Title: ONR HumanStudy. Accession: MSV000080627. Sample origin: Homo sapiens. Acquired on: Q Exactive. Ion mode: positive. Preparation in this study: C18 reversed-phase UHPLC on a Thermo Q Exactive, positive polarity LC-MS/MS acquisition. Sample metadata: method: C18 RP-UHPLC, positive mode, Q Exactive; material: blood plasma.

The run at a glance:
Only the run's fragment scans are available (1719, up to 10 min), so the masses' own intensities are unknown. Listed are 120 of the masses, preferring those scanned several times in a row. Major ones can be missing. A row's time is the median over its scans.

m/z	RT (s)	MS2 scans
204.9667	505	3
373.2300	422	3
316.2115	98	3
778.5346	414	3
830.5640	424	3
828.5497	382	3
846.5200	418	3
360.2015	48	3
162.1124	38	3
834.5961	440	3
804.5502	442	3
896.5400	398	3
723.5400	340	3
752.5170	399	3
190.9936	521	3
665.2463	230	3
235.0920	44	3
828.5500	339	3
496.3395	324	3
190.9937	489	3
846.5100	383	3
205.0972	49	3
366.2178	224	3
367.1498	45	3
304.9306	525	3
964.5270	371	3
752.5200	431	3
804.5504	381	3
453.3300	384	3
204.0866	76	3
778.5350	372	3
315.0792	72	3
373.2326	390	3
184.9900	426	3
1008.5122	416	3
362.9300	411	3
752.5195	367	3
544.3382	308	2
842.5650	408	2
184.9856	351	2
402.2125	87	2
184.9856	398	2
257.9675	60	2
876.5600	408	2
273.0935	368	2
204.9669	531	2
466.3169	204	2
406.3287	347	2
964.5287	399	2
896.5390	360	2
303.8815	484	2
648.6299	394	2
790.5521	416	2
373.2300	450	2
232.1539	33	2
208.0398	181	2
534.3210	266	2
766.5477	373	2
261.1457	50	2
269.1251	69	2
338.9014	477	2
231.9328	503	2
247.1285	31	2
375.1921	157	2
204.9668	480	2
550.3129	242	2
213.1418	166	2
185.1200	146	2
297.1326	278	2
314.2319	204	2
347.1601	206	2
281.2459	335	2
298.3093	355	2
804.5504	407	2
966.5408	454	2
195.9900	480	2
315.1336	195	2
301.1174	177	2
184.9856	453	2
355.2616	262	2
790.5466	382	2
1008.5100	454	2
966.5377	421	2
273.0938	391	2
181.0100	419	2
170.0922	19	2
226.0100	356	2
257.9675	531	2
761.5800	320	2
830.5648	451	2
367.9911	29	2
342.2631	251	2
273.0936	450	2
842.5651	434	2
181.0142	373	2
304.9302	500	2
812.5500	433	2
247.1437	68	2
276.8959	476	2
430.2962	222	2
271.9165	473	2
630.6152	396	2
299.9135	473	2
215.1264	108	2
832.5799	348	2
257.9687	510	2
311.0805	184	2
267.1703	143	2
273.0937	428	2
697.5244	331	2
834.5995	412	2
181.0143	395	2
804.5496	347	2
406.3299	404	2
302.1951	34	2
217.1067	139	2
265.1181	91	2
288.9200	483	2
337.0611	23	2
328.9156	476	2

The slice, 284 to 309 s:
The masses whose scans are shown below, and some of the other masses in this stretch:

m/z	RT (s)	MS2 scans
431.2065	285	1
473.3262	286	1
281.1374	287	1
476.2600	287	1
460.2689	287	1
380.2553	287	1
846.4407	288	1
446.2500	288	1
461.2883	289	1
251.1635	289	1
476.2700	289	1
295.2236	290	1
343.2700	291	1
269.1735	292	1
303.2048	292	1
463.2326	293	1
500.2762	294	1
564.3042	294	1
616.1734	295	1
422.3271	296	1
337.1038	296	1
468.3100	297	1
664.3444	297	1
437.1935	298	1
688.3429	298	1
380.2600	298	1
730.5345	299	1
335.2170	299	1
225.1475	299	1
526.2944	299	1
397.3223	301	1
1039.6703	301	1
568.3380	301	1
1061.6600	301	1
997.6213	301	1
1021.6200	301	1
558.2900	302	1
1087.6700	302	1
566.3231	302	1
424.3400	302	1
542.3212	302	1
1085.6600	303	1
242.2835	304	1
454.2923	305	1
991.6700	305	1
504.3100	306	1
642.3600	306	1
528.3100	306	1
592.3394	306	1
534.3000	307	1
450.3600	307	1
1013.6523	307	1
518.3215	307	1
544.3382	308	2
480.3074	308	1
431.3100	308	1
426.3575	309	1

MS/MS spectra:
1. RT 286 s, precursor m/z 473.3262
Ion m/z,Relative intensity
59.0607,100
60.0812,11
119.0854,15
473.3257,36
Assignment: Ion formula probably C29H45O5+. The call may need more than this one scan. Some main peaks are unassigned, so the spectrum may be mixed.

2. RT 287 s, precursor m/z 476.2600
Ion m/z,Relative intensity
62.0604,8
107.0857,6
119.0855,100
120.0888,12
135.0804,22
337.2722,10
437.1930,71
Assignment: Fragments with one fitting formula: 119.0855 C9H11+, 107.0857 C8H11+, 62.0604 C2H8NO+.

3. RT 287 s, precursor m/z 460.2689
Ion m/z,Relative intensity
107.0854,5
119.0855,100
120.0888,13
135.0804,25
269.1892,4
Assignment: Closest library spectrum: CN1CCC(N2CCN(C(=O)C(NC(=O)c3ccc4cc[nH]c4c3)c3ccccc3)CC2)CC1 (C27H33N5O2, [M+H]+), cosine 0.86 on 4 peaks; too weak to name it. Fragments with one fitting formula: 119.0855 C9H11+.

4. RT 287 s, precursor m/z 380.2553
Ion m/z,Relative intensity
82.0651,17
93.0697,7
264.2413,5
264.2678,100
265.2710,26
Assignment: Likely the lipid SPBP 18:1;O2 (C18H38NO5P, [M+H]+).

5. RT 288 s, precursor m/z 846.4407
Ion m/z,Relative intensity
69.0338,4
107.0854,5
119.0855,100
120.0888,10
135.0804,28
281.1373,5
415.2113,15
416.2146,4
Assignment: Ion formula probably C48H64NO12+. Another ion of the same compound would help confirm this. (p = 0.70).
Peak assignments:
69.0338 C4H5O+
107.0854 C8H11+
119.0855 C9H11+
135.0804 C9H11O+
281.1373 C15H21O5+
415.2113 C24H31O6+

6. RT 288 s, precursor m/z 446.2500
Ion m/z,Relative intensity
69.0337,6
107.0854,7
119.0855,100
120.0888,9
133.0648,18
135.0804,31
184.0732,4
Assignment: Ion C25H36NO6+, likely [M+NH4]+ of C25H32O6; structure open. (p = 0.89).
Ranked candidates for C25H32O6 [M+NH4]+:
0.13 Cc1ccc(C2OC(C(O)CO)C3OC(c4ccc(C)c(C)c4)OC(C)C3O2)cc1C
0.09 Cc1ccc(C2OC3COC(c4ccc(C(C)C)cc4)OC3C(C(O)CO)O2)cc1C
0.05 Cc1ccc(C2OCC3OC(c4ccc(C(C)C)cc4)OC(C(O)CO)C3O2)cc1C
0.73 other
Peak assignments:
69.0337 C4H5O+
107.0854 C8H11+
119.0855 C9H11+
133.0648 C9H9O+
135.0804 C9H11O+

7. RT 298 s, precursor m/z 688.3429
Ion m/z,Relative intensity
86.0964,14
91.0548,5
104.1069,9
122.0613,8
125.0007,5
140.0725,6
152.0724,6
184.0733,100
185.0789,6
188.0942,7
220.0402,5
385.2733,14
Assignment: Ion C33H55NO12P+, likely [M+H]+ of C33H54NO12P; structure open. A better scan would help confirm this. (p = 0.77).
Ranked candidates for C33H54NO12P [M+H]+:
0.26 CCC=CCC=CCC=CCC=CCC=CCC=CCCC(=O)OCC(O)COP(=O)(O)OCCNCC1(O)OCC(O)C(O)C1O
0.21 CCC=CCC=CCC=CCC=CCC=CCC=CCCC(=O)OC(CO)COP(=O)(O)OCCNCC1(O)OCC(O)C(O)C1O
0.53 other
Peak assignments:
86.0964 C5H12N+
91.0548 C7H7+
104.1069 C5H14NO+
125.0007 C2H6O4P+
184.0733 C5H15NO4P+

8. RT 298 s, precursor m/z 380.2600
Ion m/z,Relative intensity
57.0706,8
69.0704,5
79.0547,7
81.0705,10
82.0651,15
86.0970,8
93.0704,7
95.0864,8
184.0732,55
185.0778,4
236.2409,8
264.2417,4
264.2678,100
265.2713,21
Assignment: Fragments with one fitting formula: 95.0864 C7H11+, 93.0704 C7H9+, 86.0970 C5H12N+, 82.0651 C5H8N+, 81.0705 C6H9+, 79.0547 C6H7+, 69.0704 C5H9+, 57.0706 C4H9+.

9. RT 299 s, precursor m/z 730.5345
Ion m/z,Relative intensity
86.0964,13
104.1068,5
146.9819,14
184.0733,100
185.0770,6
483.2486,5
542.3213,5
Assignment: Ion C40H77NO8P+, likely [M+H]+ of C40H76NO8P; structure open. (p = 0.95).
Peak assignments:
86.0964 C5H12N+
104.1068 C5H14NO+
184.0733 C5H15NO4P+

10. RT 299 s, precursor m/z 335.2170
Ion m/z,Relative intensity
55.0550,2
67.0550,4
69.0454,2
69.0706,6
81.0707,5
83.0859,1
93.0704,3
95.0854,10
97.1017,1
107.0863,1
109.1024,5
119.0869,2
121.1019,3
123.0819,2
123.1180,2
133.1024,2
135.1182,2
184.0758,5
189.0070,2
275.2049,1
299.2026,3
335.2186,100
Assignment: Formula candidates: C15H31N2O6+, score 0.20. Fragments with one fitting formula: 121.1019 C9H13+, 107.0863 C8H11+, 97.1017 C7H13+, 95.0854 C7H11+, 93.0704 C7H9+, 83.0859 C6H11+, 81.0707 C6H9+, 69.0706 C5H9+, 69.0454 C3H5N2+, 67.0550 C5H7+, 55.0550 C4H7+.

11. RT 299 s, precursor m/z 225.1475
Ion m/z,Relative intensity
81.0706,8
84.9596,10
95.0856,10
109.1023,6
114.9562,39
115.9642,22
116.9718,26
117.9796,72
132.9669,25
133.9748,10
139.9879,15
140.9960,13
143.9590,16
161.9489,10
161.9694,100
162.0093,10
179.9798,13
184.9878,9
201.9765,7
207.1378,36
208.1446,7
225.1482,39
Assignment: Ion formula probably C13H21O3+. The call may need more than this one scan. Some main peaks are unassigned, so the spectrum may be mixed.

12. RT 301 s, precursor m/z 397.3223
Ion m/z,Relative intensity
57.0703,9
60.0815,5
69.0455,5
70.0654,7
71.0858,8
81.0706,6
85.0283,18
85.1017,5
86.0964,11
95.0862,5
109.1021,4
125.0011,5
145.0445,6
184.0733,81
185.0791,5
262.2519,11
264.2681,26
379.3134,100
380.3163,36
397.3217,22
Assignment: Neutral losses: H2O to 379.3134. Fragments with one fitting formula: 86.0964 C5H12N+, 85.1017 C6H13+, 85.0283 C4H5O2+, 81.0706 C6H9+, 71.0858 C5H11+, 70.0654 C4H8N+, 69.0455 C3H5N2+, 60.0815 C3H10N+, 57.0703 C4H9+. Often a marker: 85.0283 (the acylcarnitine marker); isomers are possible.

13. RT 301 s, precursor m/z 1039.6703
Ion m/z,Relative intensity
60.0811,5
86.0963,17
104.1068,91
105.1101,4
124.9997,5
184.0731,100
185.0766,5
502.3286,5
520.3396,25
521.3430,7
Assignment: Ion formula probably C52H101N2O14P2+. (p = 0.84). Class: Glycerophospholipids.
Peak assignments:
60.0811 C3H10N+
86.0963 C5H12N+
104.1068 C5H14NO+
124.9997 C2H6O4P+
184.0731 C5H15NO4P+

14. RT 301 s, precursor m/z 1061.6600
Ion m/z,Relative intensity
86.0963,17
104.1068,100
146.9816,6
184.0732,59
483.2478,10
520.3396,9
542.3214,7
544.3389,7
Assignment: Ion formula probably C52H100N2NaO14P2+. (p = 0.58).
Peak assignments:
86.0963 C5H12N+
104.1068 C5H14NO+
146.9816 C2H5NaO4P+

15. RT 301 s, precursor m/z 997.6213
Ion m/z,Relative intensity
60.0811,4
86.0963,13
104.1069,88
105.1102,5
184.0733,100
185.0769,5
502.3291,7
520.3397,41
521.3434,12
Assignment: Fragments with one fitting formula: 104.1069 C5H14NO+, 86.0963 C5H12N+. Often a marker: 104.1069 (choline); isomers are possible.

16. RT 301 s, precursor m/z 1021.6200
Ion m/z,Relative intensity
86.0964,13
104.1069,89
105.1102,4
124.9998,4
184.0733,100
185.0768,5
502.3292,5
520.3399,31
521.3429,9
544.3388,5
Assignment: Fragments with one fitting formula: 104.1069 C5H14NO+, 86.0964 C5H12N+. Often a marker: 104.1069 (choline); isomers are possible.

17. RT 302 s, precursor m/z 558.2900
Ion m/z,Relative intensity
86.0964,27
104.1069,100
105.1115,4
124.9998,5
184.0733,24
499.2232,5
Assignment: Fragments with one fitting formula: 104.1069 C5H14NO+, 86.0964 C5H12N+. Often a marker: 104.1069 (choline); isomers are possible.

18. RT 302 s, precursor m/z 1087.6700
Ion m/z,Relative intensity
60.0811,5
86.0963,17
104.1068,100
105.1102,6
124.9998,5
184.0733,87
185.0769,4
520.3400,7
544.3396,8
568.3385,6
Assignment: Ion formula probably C56H101N2O14P2+. (p = 0.59).
Peak assignments:
60.0811 C3H10N+
86.0963 C5H12N+
104.1068 C5H14NO+
124.9998 C2H6O4P+
184.0733 C5H15NO4P+

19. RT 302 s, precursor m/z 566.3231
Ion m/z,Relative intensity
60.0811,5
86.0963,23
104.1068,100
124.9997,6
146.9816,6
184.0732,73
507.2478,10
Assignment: Ion C28H50NNaO7P+, likely [M+Na]+ of C28H50NO7P; structure open. (p = 0.97). Class: Glycerophospholipids.
Peak assignments:
60.0811 C3H10N+
86.0963 C5H12N+
104.1068 C5H14NO+
146.9816 C2H5NaO4P+
507.2478 C25H41NaO7P+ (loss of C3H9N)

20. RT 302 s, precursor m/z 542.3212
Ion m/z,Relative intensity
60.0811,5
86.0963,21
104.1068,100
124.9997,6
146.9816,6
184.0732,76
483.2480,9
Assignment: Likely the lipid LPC 20:5 (C28H48NO7P, [M+H]+). (p = 0.80).
Peak assignments:
60.0811 C3H10N+
86.0963 C5H12N+
104.1068 C5H14NO+
124.9997 C2H6O4P+
184.0732 C5H15NO4P+
483.2480 C25H40O7P+ (loss of C3H9N)

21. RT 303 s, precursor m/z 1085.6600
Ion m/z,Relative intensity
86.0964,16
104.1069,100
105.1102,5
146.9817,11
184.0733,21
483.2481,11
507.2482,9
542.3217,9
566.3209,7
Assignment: Ion formula probably C54H100N2NaO14P2+. (p = 0.64).
Peak assignments:
86.0964 C5H12N+
104.1069 C5H14NO+
146.9817 C2H5NaO4P+

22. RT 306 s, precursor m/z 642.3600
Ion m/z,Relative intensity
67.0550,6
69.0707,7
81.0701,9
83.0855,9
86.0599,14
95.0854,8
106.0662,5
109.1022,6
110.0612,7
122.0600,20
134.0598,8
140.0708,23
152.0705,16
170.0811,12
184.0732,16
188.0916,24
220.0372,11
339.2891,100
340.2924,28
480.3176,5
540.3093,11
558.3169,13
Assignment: Fragments with one fitting formula: 95.0854 C7H11+, 86.0599 C4H8NO+, 83.0855 C6H11+, 81.0701 C6H9+, 69.0707 C5H9+, 67.0550 C5H7+.

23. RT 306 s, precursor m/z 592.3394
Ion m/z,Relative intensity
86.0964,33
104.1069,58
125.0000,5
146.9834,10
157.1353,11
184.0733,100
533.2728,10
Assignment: Ion formula C30H52NNaO7P+; adduct and structure open. (p = 0.90). Class: Glycerophospholipids. Another ion of the same compound would help confirm this.
Peak assignments:
86.0964 C5H12N+
104.1069 C5H14NO+
146.9834 C4H4O4P+

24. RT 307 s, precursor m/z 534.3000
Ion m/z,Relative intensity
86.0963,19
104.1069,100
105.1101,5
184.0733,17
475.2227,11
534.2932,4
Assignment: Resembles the [M+Na]+ spectrum of LPC 16:0 (m/z 518.3217); the precursor differs by +S -O. That gives C24H50NO6PS ([M+Na]+). The scaffold is a hypothesis.
Peak assignments:
86.0963 C5H12N+
104.1069 C5H14NO+
475.2227 C21H41NaO6PS+ (loss of C3H9N)
534.2932 C24H50NNaO6PS+ (precursor)

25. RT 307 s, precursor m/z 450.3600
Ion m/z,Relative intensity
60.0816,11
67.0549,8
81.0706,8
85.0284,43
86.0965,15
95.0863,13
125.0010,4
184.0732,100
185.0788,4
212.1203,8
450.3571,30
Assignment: Fragments with one fitting formula: 95.0863 C7H11+, 86.0965 C5H12N+, 85.0284 C4H5O2+, 81.0706 C6H9+, 67.0549 C5H7+, 60.0816 C3H10N+. Often a marker: 85.0284 (the acylcarnitine marker); isomers are possible.

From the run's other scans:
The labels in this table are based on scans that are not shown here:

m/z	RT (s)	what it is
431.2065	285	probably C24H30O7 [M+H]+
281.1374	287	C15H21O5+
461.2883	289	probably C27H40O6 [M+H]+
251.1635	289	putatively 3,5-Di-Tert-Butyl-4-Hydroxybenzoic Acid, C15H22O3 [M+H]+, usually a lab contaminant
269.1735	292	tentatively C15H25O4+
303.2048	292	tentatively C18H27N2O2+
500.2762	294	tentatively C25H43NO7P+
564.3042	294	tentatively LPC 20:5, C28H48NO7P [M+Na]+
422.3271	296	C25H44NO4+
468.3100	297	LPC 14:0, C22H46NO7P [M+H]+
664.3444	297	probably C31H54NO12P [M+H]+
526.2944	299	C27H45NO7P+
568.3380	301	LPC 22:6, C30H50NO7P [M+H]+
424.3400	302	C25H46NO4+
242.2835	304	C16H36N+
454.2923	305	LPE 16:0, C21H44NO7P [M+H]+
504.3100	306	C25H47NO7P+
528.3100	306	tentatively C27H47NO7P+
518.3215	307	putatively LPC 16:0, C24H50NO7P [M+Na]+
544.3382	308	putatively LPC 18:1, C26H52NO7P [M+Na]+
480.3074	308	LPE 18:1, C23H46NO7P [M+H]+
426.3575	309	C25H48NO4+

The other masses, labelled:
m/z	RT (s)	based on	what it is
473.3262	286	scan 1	tentatively C29H45O5+ (the spectrum may be mixed)
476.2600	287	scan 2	not assigned
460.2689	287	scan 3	not assigned
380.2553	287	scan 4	likely SPBP 18:1;O2, C18H38NO5P [M+H]+
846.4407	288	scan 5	tentatively C48H64NO12+
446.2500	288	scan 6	probably C25H32O6 [M+NH4]+
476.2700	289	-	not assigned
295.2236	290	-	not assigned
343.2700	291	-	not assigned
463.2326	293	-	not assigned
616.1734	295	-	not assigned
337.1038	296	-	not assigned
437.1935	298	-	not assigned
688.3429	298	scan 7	probably C33H54NO12P [M+H]+
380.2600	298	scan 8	not assigned
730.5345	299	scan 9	probably C40H76NO8P [M+H]+
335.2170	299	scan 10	not assigned
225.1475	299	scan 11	tentatively C13H21O3+ (the spectrum may be mixed)
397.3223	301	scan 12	not assigned
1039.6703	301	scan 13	tentatively C52H101N2O14P2+
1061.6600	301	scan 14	tentatively C52H100N2NaO14P2+
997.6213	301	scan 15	not assigned
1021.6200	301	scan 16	not assigned
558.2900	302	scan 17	not assigned
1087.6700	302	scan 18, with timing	probably [2M+H]+ of the molecule that gives 566.3231 (C28H50NO7P)
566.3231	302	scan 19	probably C28H50NO7P [M+Na]+
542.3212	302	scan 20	likely LPC 20:5, C28H48NO7P [M+H]+
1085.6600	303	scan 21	tentatively C54H100N2NaO14P2+
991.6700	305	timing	probably [2M+H]+ of the molecule that gives 518.3215 (putatively LPC 16:0)
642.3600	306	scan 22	not assigned
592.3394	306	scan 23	probably C30H52NNaO7P+
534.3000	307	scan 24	probably C24H50NO6PS [M+Na]+
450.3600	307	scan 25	not assigned
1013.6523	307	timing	probably [2M+Na]+ of the molecule that gives 518.3215 (putatively LPC 16:0)
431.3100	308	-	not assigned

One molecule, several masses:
- At 302 s, 2 masses probably come from one molecule, C28H50NO7P: 566.3231 [M+Na]+ and 1087.6700 [2M+H]+.
- At 307 s, 3 masses probably come from one molecule, putatively LPC 16:0 (C24H50NO7P): 518.3215 [M+Na]+, 991.6700 [2M+H]+ and 1013.6523 [2M+Na]+.